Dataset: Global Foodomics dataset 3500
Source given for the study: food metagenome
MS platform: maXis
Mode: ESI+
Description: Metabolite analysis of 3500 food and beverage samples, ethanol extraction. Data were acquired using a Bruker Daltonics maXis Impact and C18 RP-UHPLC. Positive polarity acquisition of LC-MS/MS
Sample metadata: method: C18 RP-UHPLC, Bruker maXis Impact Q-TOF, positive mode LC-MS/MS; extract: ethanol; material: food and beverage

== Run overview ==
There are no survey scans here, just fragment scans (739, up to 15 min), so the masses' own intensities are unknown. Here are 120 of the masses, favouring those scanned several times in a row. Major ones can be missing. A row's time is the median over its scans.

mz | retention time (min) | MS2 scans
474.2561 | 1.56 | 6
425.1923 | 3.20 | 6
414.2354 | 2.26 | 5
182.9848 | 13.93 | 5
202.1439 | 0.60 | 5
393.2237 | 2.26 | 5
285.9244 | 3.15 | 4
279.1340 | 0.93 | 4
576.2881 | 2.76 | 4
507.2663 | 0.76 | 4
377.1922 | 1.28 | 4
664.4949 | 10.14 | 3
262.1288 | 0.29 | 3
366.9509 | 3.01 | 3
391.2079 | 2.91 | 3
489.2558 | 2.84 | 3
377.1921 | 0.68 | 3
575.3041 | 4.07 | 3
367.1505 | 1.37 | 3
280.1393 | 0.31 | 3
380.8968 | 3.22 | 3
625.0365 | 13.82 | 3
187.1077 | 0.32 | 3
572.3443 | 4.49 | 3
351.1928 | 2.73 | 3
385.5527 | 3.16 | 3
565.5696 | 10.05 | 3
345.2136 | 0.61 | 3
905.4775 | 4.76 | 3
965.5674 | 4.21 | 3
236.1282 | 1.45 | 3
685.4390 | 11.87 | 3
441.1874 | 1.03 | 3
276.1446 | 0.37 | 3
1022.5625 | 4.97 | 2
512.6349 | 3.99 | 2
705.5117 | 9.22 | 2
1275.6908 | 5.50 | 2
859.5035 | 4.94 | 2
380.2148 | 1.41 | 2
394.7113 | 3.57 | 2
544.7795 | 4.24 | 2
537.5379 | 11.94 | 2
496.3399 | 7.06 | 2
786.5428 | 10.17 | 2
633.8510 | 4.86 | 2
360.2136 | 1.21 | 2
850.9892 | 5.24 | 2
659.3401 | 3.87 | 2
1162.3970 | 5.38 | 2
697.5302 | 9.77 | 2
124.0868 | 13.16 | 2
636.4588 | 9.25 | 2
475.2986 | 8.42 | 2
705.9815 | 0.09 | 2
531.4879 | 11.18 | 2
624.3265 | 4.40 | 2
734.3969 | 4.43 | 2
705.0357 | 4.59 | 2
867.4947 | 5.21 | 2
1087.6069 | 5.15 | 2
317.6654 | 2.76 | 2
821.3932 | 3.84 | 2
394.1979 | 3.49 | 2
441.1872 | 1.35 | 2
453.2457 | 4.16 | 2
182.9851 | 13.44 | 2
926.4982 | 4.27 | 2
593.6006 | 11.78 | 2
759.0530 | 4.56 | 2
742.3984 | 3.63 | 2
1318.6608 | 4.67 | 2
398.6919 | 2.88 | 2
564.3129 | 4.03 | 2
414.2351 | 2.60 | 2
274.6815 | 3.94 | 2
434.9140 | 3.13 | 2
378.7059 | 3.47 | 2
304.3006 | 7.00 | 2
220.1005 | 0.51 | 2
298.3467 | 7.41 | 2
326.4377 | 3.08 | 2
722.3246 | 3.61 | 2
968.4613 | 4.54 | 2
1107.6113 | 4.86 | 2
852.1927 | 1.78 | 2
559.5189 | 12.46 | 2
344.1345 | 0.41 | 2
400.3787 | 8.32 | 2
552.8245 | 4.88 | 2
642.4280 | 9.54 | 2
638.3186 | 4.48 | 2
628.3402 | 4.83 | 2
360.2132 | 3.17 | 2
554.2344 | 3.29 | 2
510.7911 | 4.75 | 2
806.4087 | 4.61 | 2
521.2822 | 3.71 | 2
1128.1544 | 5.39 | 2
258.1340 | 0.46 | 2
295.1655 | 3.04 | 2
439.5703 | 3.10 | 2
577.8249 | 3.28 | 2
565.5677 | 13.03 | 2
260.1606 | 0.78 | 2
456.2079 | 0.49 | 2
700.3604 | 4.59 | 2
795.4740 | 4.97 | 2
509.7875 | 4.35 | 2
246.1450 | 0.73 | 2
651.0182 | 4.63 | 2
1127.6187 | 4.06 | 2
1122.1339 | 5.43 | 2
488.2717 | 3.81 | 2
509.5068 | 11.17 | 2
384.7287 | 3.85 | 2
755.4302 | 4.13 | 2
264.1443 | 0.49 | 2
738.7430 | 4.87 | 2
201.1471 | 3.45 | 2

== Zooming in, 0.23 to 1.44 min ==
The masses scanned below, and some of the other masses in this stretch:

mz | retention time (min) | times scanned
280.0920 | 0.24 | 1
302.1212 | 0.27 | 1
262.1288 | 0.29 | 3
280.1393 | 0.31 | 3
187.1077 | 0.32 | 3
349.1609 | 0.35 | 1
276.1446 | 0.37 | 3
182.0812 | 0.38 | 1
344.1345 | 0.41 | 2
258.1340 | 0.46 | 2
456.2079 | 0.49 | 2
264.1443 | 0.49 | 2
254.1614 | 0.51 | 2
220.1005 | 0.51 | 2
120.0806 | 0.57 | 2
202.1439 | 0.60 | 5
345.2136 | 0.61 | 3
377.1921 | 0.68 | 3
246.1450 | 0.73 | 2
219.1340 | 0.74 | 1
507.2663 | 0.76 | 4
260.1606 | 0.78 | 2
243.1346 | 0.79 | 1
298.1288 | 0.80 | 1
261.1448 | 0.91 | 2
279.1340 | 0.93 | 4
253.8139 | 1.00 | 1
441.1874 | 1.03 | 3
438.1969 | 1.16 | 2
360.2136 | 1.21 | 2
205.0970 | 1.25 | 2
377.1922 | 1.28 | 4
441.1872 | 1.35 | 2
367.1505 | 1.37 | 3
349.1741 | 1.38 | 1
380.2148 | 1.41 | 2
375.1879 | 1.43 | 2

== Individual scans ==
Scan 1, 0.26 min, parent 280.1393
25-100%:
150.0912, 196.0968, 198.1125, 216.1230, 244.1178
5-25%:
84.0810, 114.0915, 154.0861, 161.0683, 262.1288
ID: Level 3: related to the [M+H]+ ion of a known compound, CC(C)(C)C(N)C(=O)OCC(=O)C(O)C(O)C(O)CO, with -CH2 (-14.0157 Da). 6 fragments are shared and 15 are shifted. So [M+H]+ of C11H21NO7. The formula is firmer than the structure.
Peak formulas, by exact mass:
  84.0810 C5H10N+
  114.0915 C6H12NO+
  150.0912 C9H12NO+
  154.0861 C8H12NO2+
  196.0968 C10H14NO3+
  198.1125 C10H16NO3+
  216.1230 C10H18NO4+ (loss of CH2O2 + H2O)
  244.1178 C11H18NO5+ (loss of 2 H2O)
  262.1288 C11H20NO6+ (loss of H2O)

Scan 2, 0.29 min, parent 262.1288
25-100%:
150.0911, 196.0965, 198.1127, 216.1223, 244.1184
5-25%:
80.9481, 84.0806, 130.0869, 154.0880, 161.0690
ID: Comes out with scan 1, and together they fit one molecule, C11H21NO7, as [M+H]+ there and [M+H-H2O]+ here. That would make the ion C11H20NO6+.
Peak formulas, by exact mass:
  84.0806 C5H10N+
  130.0869 C6H12NO2+
  150.0911 C9H12NO+
  196.0965 C10H14NO3+
  198.1127 C10H16NO3+ (loss of CH2O2 + H2O)
  216.1223 C10H18NO4+ (loss of CH2O2)
  244.1184 C11H18NO5+ (loss of H2O)

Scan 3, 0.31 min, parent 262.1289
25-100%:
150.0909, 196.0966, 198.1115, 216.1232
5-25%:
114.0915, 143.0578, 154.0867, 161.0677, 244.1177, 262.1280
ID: Comes out with scan 1, and the two masses fit one molecule, C11H21NO7, as [M+H]+ there and [M+H-H2O]+ here. The ion is then C11H20NO6+.
Peak formulas, by exact mass:
  114.0915 C6H12NO+
  150.0909 C9H12NO+
  154.0867 C8H12NO2+
  196.0966 C10H14NO3+
  198.1115 C10H16NO3+ (loss of CH2O2 + H2O)
  216.1232 C10H18NO4+ (loss of CH2O2)
  244.1177 C11H18NO5+ (loss of H2O)
  262.1280 C11H20NO6+ (precursor)

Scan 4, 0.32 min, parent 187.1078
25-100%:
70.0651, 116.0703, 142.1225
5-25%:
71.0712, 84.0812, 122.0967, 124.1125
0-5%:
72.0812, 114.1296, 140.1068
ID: [M+H]+ of C8H14N2O3; a weak lead is Alanyl-proline, CC(N)C(=O)N1CCCC1C(=O)O or something close to it. (p = 0.51). Likely class: Carboxylic acids and derivatives.
Peak formulas, by exact mass:
  70.0651 C4H8N+
  72.0812 C4H10N+
  84.0812 C5H10N+
  116.0703 C5H10NO2+ (loss of C3H5NO)

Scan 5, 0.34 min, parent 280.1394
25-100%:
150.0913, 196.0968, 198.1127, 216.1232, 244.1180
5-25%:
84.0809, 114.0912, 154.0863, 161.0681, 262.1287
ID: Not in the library, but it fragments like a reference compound (CC(C)(C)C(N)C(=O)OCC(=O)C(O)C(O)C(O)CO) offset by -14.0157 = -CH2. (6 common, 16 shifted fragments) That gives C11H21NO7 ([M+H]+). The link is tentative.
Peak formulas, by exact mass:
  84.0809 C5H10N+
  114.0912 C6H12NO+
  150.0913 C9H12NO+
  154.0863 C8H12NO2+
  196.0968 C10H14NO3+
  198.1127 C10H16NO3+
  216.1232 C10H18NO4+ (loss of CH2O2 + H2O)
  244.1180 C11H18NO5+ (loss of 2 H2O)
  262.1287 C11H20NO6+ (loss of H2O)

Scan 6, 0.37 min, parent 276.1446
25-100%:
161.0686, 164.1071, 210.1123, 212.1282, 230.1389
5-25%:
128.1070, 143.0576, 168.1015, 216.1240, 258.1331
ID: Ion formula C12H22NO6+; adduct and structure open. (p = 1.00). Likely class: Carboxylic acids and derivatives.
Peak formulas, by exact mass:
  128.1070 C7H14NO+
  164.1071 C10H14NO+
  168.1015 C9H14NO2+
  210.1123 C11H16NO3+
  212.1282 C11H18NO3+ (loss of CH2O2 + H2O)
  230.1389 C11H20NO4+ (loss of CH2O2)
  258.1331 C12H20NO5+ (loss of H2O)

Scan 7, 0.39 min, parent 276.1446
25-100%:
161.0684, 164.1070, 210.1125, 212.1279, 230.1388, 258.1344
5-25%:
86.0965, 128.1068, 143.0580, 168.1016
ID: Ion formula C12H22NO6+; adduct and structure open. (p = 1.00). Likely class: Carboxylic acids and derivatives.
Peak formulas, by exact mass:
  86.0965 C5H12N+
  128.1068 C7H14NO+
  164.1070 C10H14NO+
  168.1016 C9H14NO2+
  210.1125 C11H16NO3+
  212.1279 C11H18NO3+ (loss of CH2O2 + H2O)
  230.1388 C11H20NO4+ (loss of CH2O2)
  258.1344 C12H20NO5+ (loss of H2O)

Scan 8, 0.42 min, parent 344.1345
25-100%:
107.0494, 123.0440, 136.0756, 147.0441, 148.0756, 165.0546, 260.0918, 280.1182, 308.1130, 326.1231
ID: Ion formula C15H22NO8+; adduct and structure open. (p = 1.00). Likely class: Carboxylic acids and derivatives.
Peak formulas, by exact mass:
  107.0494 C7H7O+
  123.0440 C7H7O2+
  136.0756 C8H10NO+
  147.0441 C9H7O2+
  148.0756 C9H10NO+
  165.0546 C9H9O3+
  260.0918 C14H14NO4+
  280.1182 C14H18NO5+ (loss of CH2O2 + H2O)
  308.1130 C15H18NO6+ (loss of 2 H2O)
  326.1231 C15H20NO7+ (loss of H2O)

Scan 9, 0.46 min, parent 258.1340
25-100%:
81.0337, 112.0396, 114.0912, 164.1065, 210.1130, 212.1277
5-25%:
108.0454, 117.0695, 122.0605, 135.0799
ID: Ion formula C12H20NO5+; adduct and structure open. (p = 0.99).
Peak formulas, by exact mass:
  81.0337 C5H5O+
  112.0396 C5H6NO2+
  114.0912 C6H12NO+
  117.0695 C9H9+
  122.0605 C7H8NO+
  135.0799 C9H11O+
  164.1065 C10H14NO+ (loss of C2H6O4)
  210.1130 C11H16NO3+ (loss of CH4O2)
  212.1277 C11H18NO3+ (loss of CH2O2)

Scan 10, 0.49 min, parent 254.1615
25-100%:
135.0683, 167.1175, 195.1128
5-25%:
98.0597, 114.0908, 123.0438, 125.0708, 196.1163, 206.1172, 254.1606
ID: [M+H]+ of C11H19N5O2; a weak lead is Verpacamide A, NC(N)=NCCCC1NC(=O)C2CCCN2C1=O or something close to it. (p = 0.64). Likely class: Carboxylic acids and derivatives.
Peak formulas, by exact mass:
  98.0597 C5H8NO+
  114.0908 C6H12NO+
  123.0438 C7H7O2+
  125.0708 C6H9N2O+
  135.0683 C8H9NO+•
  167.1175 C9H15N2O+ (loss of C2H5N3O)
  195.1128 C10H15N2O2+ (loss of CH5N3)
  254.1606 C11H20N5O2+ (precursor)

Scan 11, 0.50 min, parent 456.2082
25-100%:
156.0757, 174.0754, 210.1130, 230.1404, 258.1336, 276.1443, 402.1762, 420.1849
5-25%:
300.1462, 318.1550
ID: Likely formula C18H33NO12 ([M+H]+, ion C18H34NO12+). (p = 0.70).
Peak formulas, by exact mass:
  174.0754 C7H12NO4+
  210.1130 C11H16NO3+
  258.1336 C12H20NO5+
  276.1443 C12H22NO6+
  318.1550 C14H24NO7+
  402.1762 C18H28NO9+ (loss of 3 H2O)
  420.1849 C18H30NO10+ (loss of 2 H2O)

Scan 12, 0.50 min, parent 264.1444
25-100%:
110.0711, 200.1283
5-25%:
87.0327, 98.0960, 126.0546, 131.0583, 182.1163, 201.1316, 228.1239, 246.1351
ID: Likely formula C11H21NO6 ([M+H]+, ion C11H22NO6+). (p = 0.94). Likely class: Carboxylic acids and derivatives.
Possible structures for C11H21NO6 [M+H]+ (probability):
  CC(C)CC(NCC(=O)C(O)C(O)CO)C(=O)O: 0.19
  CC(C)CC(NCC1(O)OCC(O)C1O)C(=O)O (in silico): 0.16
  not listed: 0.65
Peak formulas, by exact mass:
  98.0960 C6H12N+
  126.0546 C6H8NO2+
  200.1283 C10H18NO3+ (loss of CH2O2 + H2O)
  228.1239 C11H18NO4+ (loss of 2 H2O)

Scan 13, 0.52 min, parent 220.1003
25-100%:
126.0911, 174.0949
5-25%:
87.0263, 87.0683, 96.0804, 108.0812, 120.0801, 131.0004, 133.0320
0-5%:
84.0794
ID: Likely formula C9H17NO3S ([M+H]+, ion C9H18NO3S+). (p = 0.97). Likely class: Carboxylic acids and derivatives.
Possible structures for C9H17NO3S [M+H]+ (probability):
  CSCCC(NC(C)C(C)=O)C(=O)O (in silico): 0.17
  4-methylsulfanyl-2-(2-oxobutylamino)butanoic acid, CCC(=O)CNC(CCSC)C(=O)O: 0.05
  not listed: 0.78
Peak formulas, by exact mass:
  87.0263 C4H7S+
  96.0804 C6H10N+
  108.0812 C7H10N+
  120.0801 C8H10N+
  126.0911 C7H12NO+ (loss of C2H6O2S)
  133.0320 C5H9O2S+ (loss of C4H9NO)
  174.0949 C8H16NOS+ (loss of CH2O2)

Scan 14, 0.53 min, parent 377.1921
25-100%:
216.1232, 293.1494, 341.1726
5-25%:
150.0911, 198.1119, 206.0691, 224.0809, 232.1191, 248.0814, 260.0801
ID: Likely formula C16H28N2O8 ([M+H]+, ion C16H29N2O8+). (p = 0.94). Likely class: Carboxylic acids and derivatives.
Possible structures for C16H28N2O8 [M+H]+ (probability):
  CC(C)C(NCC(=O)C(O)C(O)C(O)CO)C(=O)N1CCCC1C(=O)O (in silico): 0.14
  not listed: 0.86
Peak formulas, by exact mass:
  150.0911 C9H12NO+
  198.1119 C10H16NO3+
  206.0691 C10H10N2O3+•
  216.1232 C10H18NO4+
  293.1494 C15H21N2O4+

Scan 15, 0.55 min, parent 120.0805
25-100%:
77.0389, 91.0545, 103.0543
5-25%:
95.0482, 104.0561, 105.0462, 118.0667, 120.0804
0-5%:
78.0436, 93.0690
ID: Ion formula C8H10N+; adduct and structure open. (p = 1.00).
Peak formulas, by exact mass:
  77.0389 C6H5+ (loss of C2H5N)
  91.0545 C7H7+ (loss of CH3N)
  93.0690 C7H9+ (loss of HCN)
  103.0543 C8H7+ (loss of NH3)
  120.0804 C8H10N+ (precursor)

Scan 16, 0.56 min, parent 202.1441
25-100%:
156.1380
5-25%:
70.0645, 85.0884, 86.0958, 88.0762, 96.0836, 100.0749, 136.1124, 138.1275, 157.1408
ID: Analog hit: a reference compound | CC(C)CC(NCCCCCC(=O)O)C(=O)O | [M+H]+ | delta -44.0262 | -C2H4O. 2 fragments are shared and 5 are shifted. Ion C10H20NO3+, neutral C10H19NO3. Treat the relationship as a lead only.
Peak formulas, by exact mass:
  70.0645 C4H8N+
  86.0958 C5H12N+
  88.0762 C4H10NO+
  138.1275 C9H16N+ (loss of CH2O2 + H2O)
  156.1380 C9H18NO+ (loss of CH2O2)

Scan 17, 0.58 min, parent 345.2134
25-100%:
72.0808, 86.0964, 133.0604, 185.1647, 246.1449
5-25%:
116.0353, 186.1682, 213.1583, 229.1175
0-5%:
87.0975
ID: Likely formula C15H28N4O5 ([M+H]+, ion C15H29N4O5+). (p = 0.99). Likely class: Polypeptides.
Possible structures for C15H28N4O5 [M+H]+ (probability):
  Val-Leu-Asn, CC(C)CC(NC(=O)C(N)C(C)C)C(=O)NC(CC(N)=O)C(=O)O: 0.21
  Val-Ile-Asn, CCC(C)C(NC(=O)C(N)C(C)C)C(=O)NC(CC(N)=O)C(=O)O: 0.08
  not listed: 0.71
Peak formulas, by exact mass:
  72.0808 C4H10N+
  86.0964 C5H12N+
  133.0604 C4H9N2O3+
  185.1647 C10H21N2O+
  229.1175 C10H17N2O4+
  246.1449 C10H20N3O4+ (loss of C5H9NO)

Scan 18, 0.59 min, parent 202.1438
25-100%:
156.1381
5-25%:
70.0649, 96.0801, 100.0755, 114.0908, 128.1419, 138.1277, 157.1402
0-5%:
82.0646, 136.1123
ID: Likely formula C10H19NO3 ([M+H]+, ion C10H20NO3+). (p = 0.97). Likely class: Carboxylic acids and derivatives.
Possible structures for C10H19NO3 [M+H]+ (probability):
  CC(=O)C(C)NC(CC(C)C)C(=O)O (in silico): 0.08
  CCC(C)C(NC(C)C(C)=O)C(=O)O (in silico): 0.07
  not listed: 0.85
Peak formulas, by exact mass:
  70.0649 C4H8N+
  82.0646 C5H8N+
  96.0801 C6H10N+
  100.0755 C5H10NO+
  114.0908 C6H12NO+ (loss of C4H8O2)
  136.1123 C9H14N+
  138.1277 C9H16N+ (loss of CH2O2 + H2O)
  156.1381 C9H18NO+ (loss of CH2O2)

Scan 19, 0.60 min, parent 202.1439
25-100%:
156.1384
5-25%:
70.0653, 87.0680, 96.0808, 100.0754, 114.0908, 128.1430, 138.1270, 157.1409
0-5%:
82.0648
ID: Likely formula C10H19NO3 ([M+H]+, ion C10H20NO3+). (p = 0.98). Likely class: Carboxylic acids and derivatives.
Possible structures for C10H19NO3 [M+H]+ (probability):
  CC(=O)C(C)NC(CC(C)C)C(=O)O (in silico): 0.08
  CCC(C)C(NC(C)C(C)=O)C(=O)O (in silico): 0.07
  not listed: 0.85
Peak formulas, by exact mass:
  70.0653 C4H8N+
  82.0648 C5H8N+
  96.0808 C6H10N+
  100.0754 C5H10NO+
  114.0908 C6H12NO+ (loss of C4H8O2)
  128.1430 C8H18N+ (loss of C2H2O3)
  138.1270 C9H16N+ (loss of CH2O2 + H2O)
  156.1384 C9H18NO+ (loss of CH2O2)

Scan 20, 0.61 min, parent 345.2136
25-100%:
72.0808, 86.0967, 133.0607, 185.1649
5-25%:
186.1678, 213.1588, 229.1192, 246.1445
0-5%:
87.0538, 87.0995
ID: Likely formula C15H28N4O5 ([M+H]+, ion C15H29N4O5+). (p = 1.00). Likely class: Polypeptides.
Possible structures for C15H28N4O5 [M+H]+ (probability):
  Val-Leu-Asn, CC(C)CC(NC(=O)C(N)C(C)C)C(=O)NC(CC(N)=O)C(=O)O: 0.21
  Val-Ile-Asn, CCC(C)C(NC(=O)C(N)C(C)C)C(=O)NC(CC(N)=O)C(=O)O: 0.08
  not listed: 0.71
Peak formulas, by exact mass:
  72.0808 C4H10N+
  86.0967 C5H12N+
  133.0607 C4H9N2O3+
  185.1649 C10H21N2O+
  213.1588 C11H21N2O2+
  229.1192 C10H17N2O4+
  246.1445 C10H20N3O4+ (loss of C5H9NO)

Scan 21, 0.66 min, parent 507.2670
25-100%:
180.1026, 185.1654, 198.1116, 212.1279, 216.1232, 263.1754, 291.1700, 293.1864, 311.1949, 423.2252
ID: Likely formula C21H38N4O10 ([M+H]+, ion C21H39N4O10+). (p = 0.92).
Possible structures for C21H38N4O10 [M+H]+ (probability):
  CC(C)CC(NC(=O)C(NCC(=O)C(O)C(O)C(O)CO)C(C)C)C(=O)NC(CC(N)=O)C(=O)O (in silico): 0.11
  CCC(C)C(NC(=O)C(NCC(=O)C(O)C(O)C(O)CO)C(C)C)C(=O)NC(CC(N)=O)C(=O)O (in silico): 0.05
  not listed: 0.84
Peak formulas, by exact mass:
  180.1026 C10H14NO2+
  185.1654 C10H21N2O+
  198.1116 C10H16NO3+
  212.1279 C11H18NO3+
  216.1232 C10H18NO4+
  263.1754 C15H23N2O2+
  293.1864 C16H25N2O3+
  423.2252 C20H31N4O6+

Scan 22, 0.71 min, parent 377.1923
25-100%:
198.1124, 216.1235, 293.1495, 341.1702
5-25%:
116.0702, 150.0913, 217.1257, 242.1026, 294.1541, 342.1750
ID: Likely formula C16H28N2O8 ([M+H]+, ion C16H29N2O8+). (p = 0.99).
Possible structures for C16H28N2O8 [M+H]+ (probability):
  CC(C)C(NCC(=O)C(O)C(O)C(O)CO)C(=O)N1CCCC1C(=O)O (in silico): 0.14
  not listed: 0.86
Peak formulas, by exact mass:
  116.0702 C5H10NO2+
  150.0913 C9H12NO+
  198.1124 C10H16NO3+
  216.1235 C10H18NO4+
  242.1026 C11H16NO5+
  293.1495 C15H21N2O4+
  341.1702 C16H25N2O6+ (loss of 2 H2O)

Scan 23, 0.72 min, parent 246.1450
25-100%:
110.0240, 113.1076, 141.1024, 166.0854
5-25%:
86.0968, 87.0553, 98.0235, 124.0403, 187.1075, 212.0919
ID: [M+H]+ of C10H19N3O4; a weak lead is Asn-Leu, CC(C)CC(NC(=O)C(N)CC(N)=O)C(=O)O or something close to it. (p = 0.65). Likely class: Carboxylic acids and derivatives.
Peak formulas, by exact mass:
  86.0968 C5H12N+
  87.0553 C3H7N2O+
  98.0235 C4H4NO2+
  110.0240 C5H4NO2+
  113.1076 C6H13N2+
  141.1024 C7H13N2O+
  166.0854 C9H12NO2+
  187.1075 C8H15N2O3+ (loss of C2H5NO)

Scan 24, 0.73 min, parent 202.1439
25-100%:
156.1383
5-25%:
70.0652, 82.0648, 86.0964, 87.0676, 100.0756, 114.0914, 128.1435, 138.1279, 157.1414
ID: Likely formula C10H19NO3 ([M+H]+, ion C10H20NO3+). (p = 0.98). Likely class: Carboxylic acids and derivatives.
Possible structures for C10H19NO3 [M+H]+ (probability):
  CC(=O)C(C)NC(CC(C)C)C(=O)O (in silico): 0.08
  CCC(C)C(NC(C)C(C)=O)C(=O)O (in silico): 0.07
  not listed: 0.85
Peak formulas, by exact mass:
  70.0652 C4H8N+
  82.0648 C5H8N+
  86.0964 C5H12N+
  100.0756 C5H10NO+
  114.0914 C6H12NO+ (loss of C4H8O2)
  128.1435 C8H18N+ (loss of C2H2O3)
  138.1279 C9H16N+ (loss of CH2O2 + H2O)
  156.1383 C9H18NO+ (loss of CH2O2)

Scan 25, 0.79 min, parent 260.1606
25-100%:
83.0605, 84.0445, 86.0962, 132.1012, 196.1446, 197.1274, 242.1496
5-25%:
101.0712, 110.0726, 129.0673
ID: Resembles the [M+H]+ spectrum of gamma-Glutamylleucine (CC(C)CC(NC(=O)CCC(N)C(=O)O)C(=O)O, m/z 261.1445); the precursor differs by +HN -O. (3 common, 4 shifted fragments) Ion C11H22N3O4+, neutral C11H21N3O4. Treat the relationship as a lead only.
Peak formulas, by exact mass:
  83.0605 C4H7N2+
  84.0445 C4H6NO+
  86.0962 C5H12N+
  132.1012 C6H14NO2+
  196.1446 C10H18N3O+ (loss of CH2O2 + H2O)
  197.1274 C10H17N2O2+ (loss of CH5NO2)

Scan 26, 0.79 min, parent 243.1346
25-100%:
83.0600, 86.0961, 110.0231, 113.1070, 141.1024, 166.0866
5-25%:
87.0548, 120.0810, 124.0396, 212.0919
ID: Ion formula C11H19N2O4+; adduct and structure open. (p = 0.96). Likely class: Carboxylic acids and derivatives.
Peak formulas, by exact mass:
  83.0600 C4H7N2+
  86.0961 C5H12N+
  87.0548 C3H7N2O+
  110.0231 C5H4NO2+
  113.1070 C6H13N2+
  120.0810 C8H10N+
  124.0396 C6H6NO2+
  141.1024 C7H13N2O+
  166.0866 C9H12NO2+ (loss of C2H7NO2)
  212.0919 C10H14NO4+ (loss of CH5N)

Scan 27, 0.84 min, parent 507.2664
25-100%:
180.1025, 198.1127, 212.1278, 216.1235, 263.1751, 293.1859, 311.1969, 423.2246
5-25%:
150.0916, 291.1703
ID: Likely formula C21H38N4O10 ([M+H]+, ion C21H39N4O10+). (p = 0.92). Likely class: Carboxylic acids and derivatives.
Possible structures for C21H38N4O10 [M+H]+ (probability):
  CC(C)CC(NC(=O)C(NCC(=O)C(O)C(O)C(O)CO)C(C)C)C(=O)NC(CC(N)=O)C(=O)O (in silico): 0.11
  CCC(C)C(NC(=O)C(NCC(=O)C(O)C(O)C(O)CO)C(C)C)C(=O)NC(CC(N)=O)C(=O)O (in silico): 0.05
  not listed: 0.84
Peak formulas, by exact mass:
  150.0916 C9H12NO+
  180.1025 C10H14NO2+
  198.1127 C10H16NO3+
  212.1278 C11H18NO3+
  216.1235 C10H18NO4+
  263.1751 C15H23N2O2+
  293.1859 C16H25N2O3+
  311.1969 C16H27N2O4+
  423.2246 C20H31N4O6+

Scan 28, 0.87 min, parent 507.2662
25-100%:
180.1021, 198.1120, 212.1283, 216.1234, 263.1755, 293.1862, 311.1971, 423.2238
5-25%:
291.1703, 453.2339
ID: Likely formula C21H38N4O10 ([M+H]+, ion C21H39N4O10+). (p = 0.92).
Possible structures for C21H38N4O10 [M+H]+ (probability):
  CC(C)CC(NC(=O)C(NCC(=O)C(O)C(O)C(O)CO)C(C)C)C(=O)NC(CC(N)=O)C(=O)O (in silico): 0.11
  CCC(C)C(NC(=O)C(NCC(=O)C(O)C(O)C(O)CO)C(C)C)C(=O)NC(CC(N)=O)C(=O)O (in silico): 0.05
  not listed: 0.84
Peak formulas, by exact mass:
  180.1021 C10H14NO2+
  198.1120 C10H16NO3+
  212.1283 C11H18NO3+
  216.1234 C10H18NO4+
  263.1755 C15H23N2O2+
  293.1862 C16H25N2O3+
  311.1971 C16H27N2O4+
  453.2339 C21H33N4O7+ (loss of 3 H2O)

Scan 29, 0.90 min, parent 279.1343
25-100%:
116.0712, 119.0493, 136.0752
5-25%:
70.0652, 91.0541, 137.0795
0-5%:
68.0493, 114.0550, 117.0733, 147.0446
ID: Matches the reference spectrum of tyrosyl-proline. Formula C14H18N2O4, ion [M+H]+, structure NC(Cc1ccc(O)cc1)C(=O)N1CCCC1C(=O)O.
Peak formulas, by exact mass:
  70.0652 C4H8N+ pyrrolinium (proline/pyrrolidine immonium)
  91.0541 C7H7+ benzyl/tropylium
  114.0550 C5H8NO2+
  116.0712 C5H10NO2+
  119.0493 C8H7O+
  136.0752 C8H10NO+ tyrosine immonium
  147.0446 C9H7O2+

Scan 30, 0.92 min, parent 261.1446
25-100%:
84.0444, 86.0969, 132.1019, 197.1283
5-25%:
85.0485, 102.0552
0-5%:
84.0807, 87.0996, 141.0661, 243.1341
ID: Likely formula C11H20N2O5 ([M+H]+, ion C11H21N2O5+). (p = 1.00). Likely class: Carboxylic acids and derivatives.
Possible structures for C11H20N2O5 [M+H]+ (probability):
  Glu-Leu, CC(C)CC(NC(=O)C(N)CCC(=O)O)C(=O)O: 0.50
  glutamylisoleucine, CCC(C)C(NC(=O)C(N)CCC(=O)O)C(=O)O: 0.04
  not listed: 0.46
Peak formulas, by exact mass:
  84.0444 C4H6NO+
  86.0969 C5H12N+
  102.0552 C4H8NO2+
  132.1019 C6H14NO2+
  197.1283 C10H17N2O2+ (loss of CH2O2 + H2O)

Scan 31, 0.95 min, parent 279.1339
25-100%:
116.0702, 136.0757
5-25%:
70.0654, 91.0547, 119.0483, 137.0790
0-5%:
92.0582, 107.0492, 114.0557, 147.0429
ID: C14H18N2O4, seen as [M+H]+. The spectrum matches tyrosyl-proline, NC(Cc1ccc(O)cc1)C(=O)N1CCCC1C(=O)O (MSI level 2). Belongs to Carboxylic acids and derivatives.
Peak formulas, by exact mass:
  70.0654 C4H8N+ pyrrolinium (proline/pyrrolidine immonium)
  91.0547 C7H7+ benzyl/tropylium
  114.0557 C5H8NO2+
  116.0702 C5H10NO2+
  119.0483 C8H7O+
  136.0757 C8H10NO+ tyrosine immonium

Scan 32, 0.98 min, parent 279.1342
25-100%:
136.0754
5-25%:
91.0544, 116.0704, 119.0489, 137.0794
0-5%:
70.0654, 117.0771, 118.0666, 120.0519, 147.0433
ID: C14H18N2O4, seen as [M+H]+. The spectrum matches tyrosyl-proline, NC(Cc1ccc(O)cc1)C(=O)N1CCCC1C(=O)O (MSI level 2). Belongs to Organic acids and derivatives > Carboxylic acids and derivatives.
Peak formulas, by exact mass:
  70.0654 C4H8N+ pyrrolinium (proline/pyrrolidine immonium)
  91.0544 C7H7+ benzyl/tropylium
  116.0704 C5H10NO2+
  119.0489 C8H7O+
  136.0754 C8H10NO+ tyrosine immonium
  147.0433 C9H7O2+

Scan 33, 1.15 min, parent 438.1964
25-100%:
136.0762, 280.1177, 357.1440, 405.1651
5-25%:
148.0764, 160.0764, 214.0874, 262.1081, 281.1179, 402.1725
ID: Low-mass fragments fit 136.0762 C8H10NO+. Possible markers: 136.0762 (tyrosine immonium). No confident formula. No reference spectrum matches.

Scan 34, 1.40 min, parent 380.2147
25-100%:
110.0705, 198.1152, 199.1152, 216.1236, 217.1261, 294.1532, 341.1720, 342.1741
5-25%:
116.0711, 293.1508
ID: Low-mass fragments fit 116.0711 C5H10NO2+, 110.0705 C5H8N3+. Possible markers: 110.0705 (histidine immonium). No confident formula. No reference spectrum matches.

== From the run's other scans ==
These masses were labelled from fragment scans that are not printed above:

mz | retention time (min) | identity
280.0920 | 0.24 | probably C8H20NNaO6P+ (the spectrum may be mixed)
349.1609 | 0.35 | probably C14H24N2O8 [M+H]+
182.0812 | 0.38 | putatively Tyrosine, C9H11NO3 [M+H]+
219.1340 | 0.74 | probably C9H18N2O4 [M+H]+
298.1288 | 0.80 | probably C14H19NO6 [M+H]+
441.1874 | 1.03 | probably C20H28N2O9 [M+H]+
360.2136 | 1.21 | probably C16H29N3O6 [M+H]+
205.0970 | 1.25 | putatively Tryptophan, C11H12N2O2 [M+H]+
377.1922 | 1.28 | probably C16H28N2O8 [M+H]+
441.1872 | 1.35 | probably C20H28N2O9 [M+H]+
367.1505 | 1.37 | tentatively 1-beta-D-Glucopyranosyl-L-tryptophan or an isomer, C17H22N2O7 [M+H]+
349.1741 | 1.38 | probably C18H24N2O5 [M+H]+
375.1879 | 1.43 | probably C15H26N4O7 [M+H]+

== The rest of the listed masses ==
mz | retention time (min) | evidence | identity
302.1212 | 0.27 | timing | probably [M+Na]+ of the molecule that gives 280.1393 (C11H21NO7)
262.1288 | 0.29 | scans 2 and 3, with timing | probably [M+H-H2O]+ of the molecule that gives 280.1393 (C11H21NO7)
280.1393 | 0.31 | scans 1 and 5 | probably C11H21NO7 [M+H]+
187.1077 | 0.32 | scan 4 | tentatively Alanyl-proline or an isomer, C8H14N2O3 [M+H]+
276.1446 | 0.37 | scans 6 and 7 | C12H22NO6+
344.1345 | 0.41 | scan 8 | C15H22NO8+
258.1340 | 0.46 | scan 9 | C12H20NO5+
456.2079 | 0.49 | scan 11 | probably C18H33NO12 [M+H]+
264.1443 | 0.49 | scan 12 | probably C11H21NO6 [M+H]+
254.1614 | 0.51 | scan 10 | tentatively Verpacamide A or an isomer, C11H19N5O2 [M+H]+
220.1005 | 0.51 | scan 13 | probably C9H17NO3S [M+H]+
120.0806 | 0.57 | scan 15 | C8H10N+
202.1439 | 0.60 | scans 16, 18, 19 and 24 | probably C10H19NO3 [M+H]+
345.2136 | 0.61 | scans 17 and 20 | probably C15H28N4O5 [M+H]+
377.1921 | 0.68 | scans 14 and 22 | probably C16H28N2O8 [M+H]+
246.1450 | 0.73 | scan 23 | tentatively Asn-Leu or an isomer, C10H19N3O4 [M+H]+
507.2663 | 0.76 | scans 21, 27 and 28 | probably C21H38N4O10 [M+H]+
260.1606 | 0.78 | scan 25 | probably C11H21N3O4 [M+H]+
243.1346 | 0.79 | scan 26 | C11H19N2O4+
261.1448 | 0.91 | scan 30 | probably C11H20N2O5 [M+H]+
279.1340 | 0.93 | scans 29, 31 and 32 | putatively tyrosyl-proline, C14H18N2O4 [M+H]+
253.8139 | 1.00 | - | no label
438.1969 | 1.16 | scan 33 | no label
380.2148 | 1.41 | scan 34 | no label

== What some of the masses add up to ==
- At 0.31 min, 3 masses probably come from one molecule, C11H21NO7: 280.1393 [M+H]+, 302.1212 [M+Na]+ and 262.1288 [M+H-H2O]+.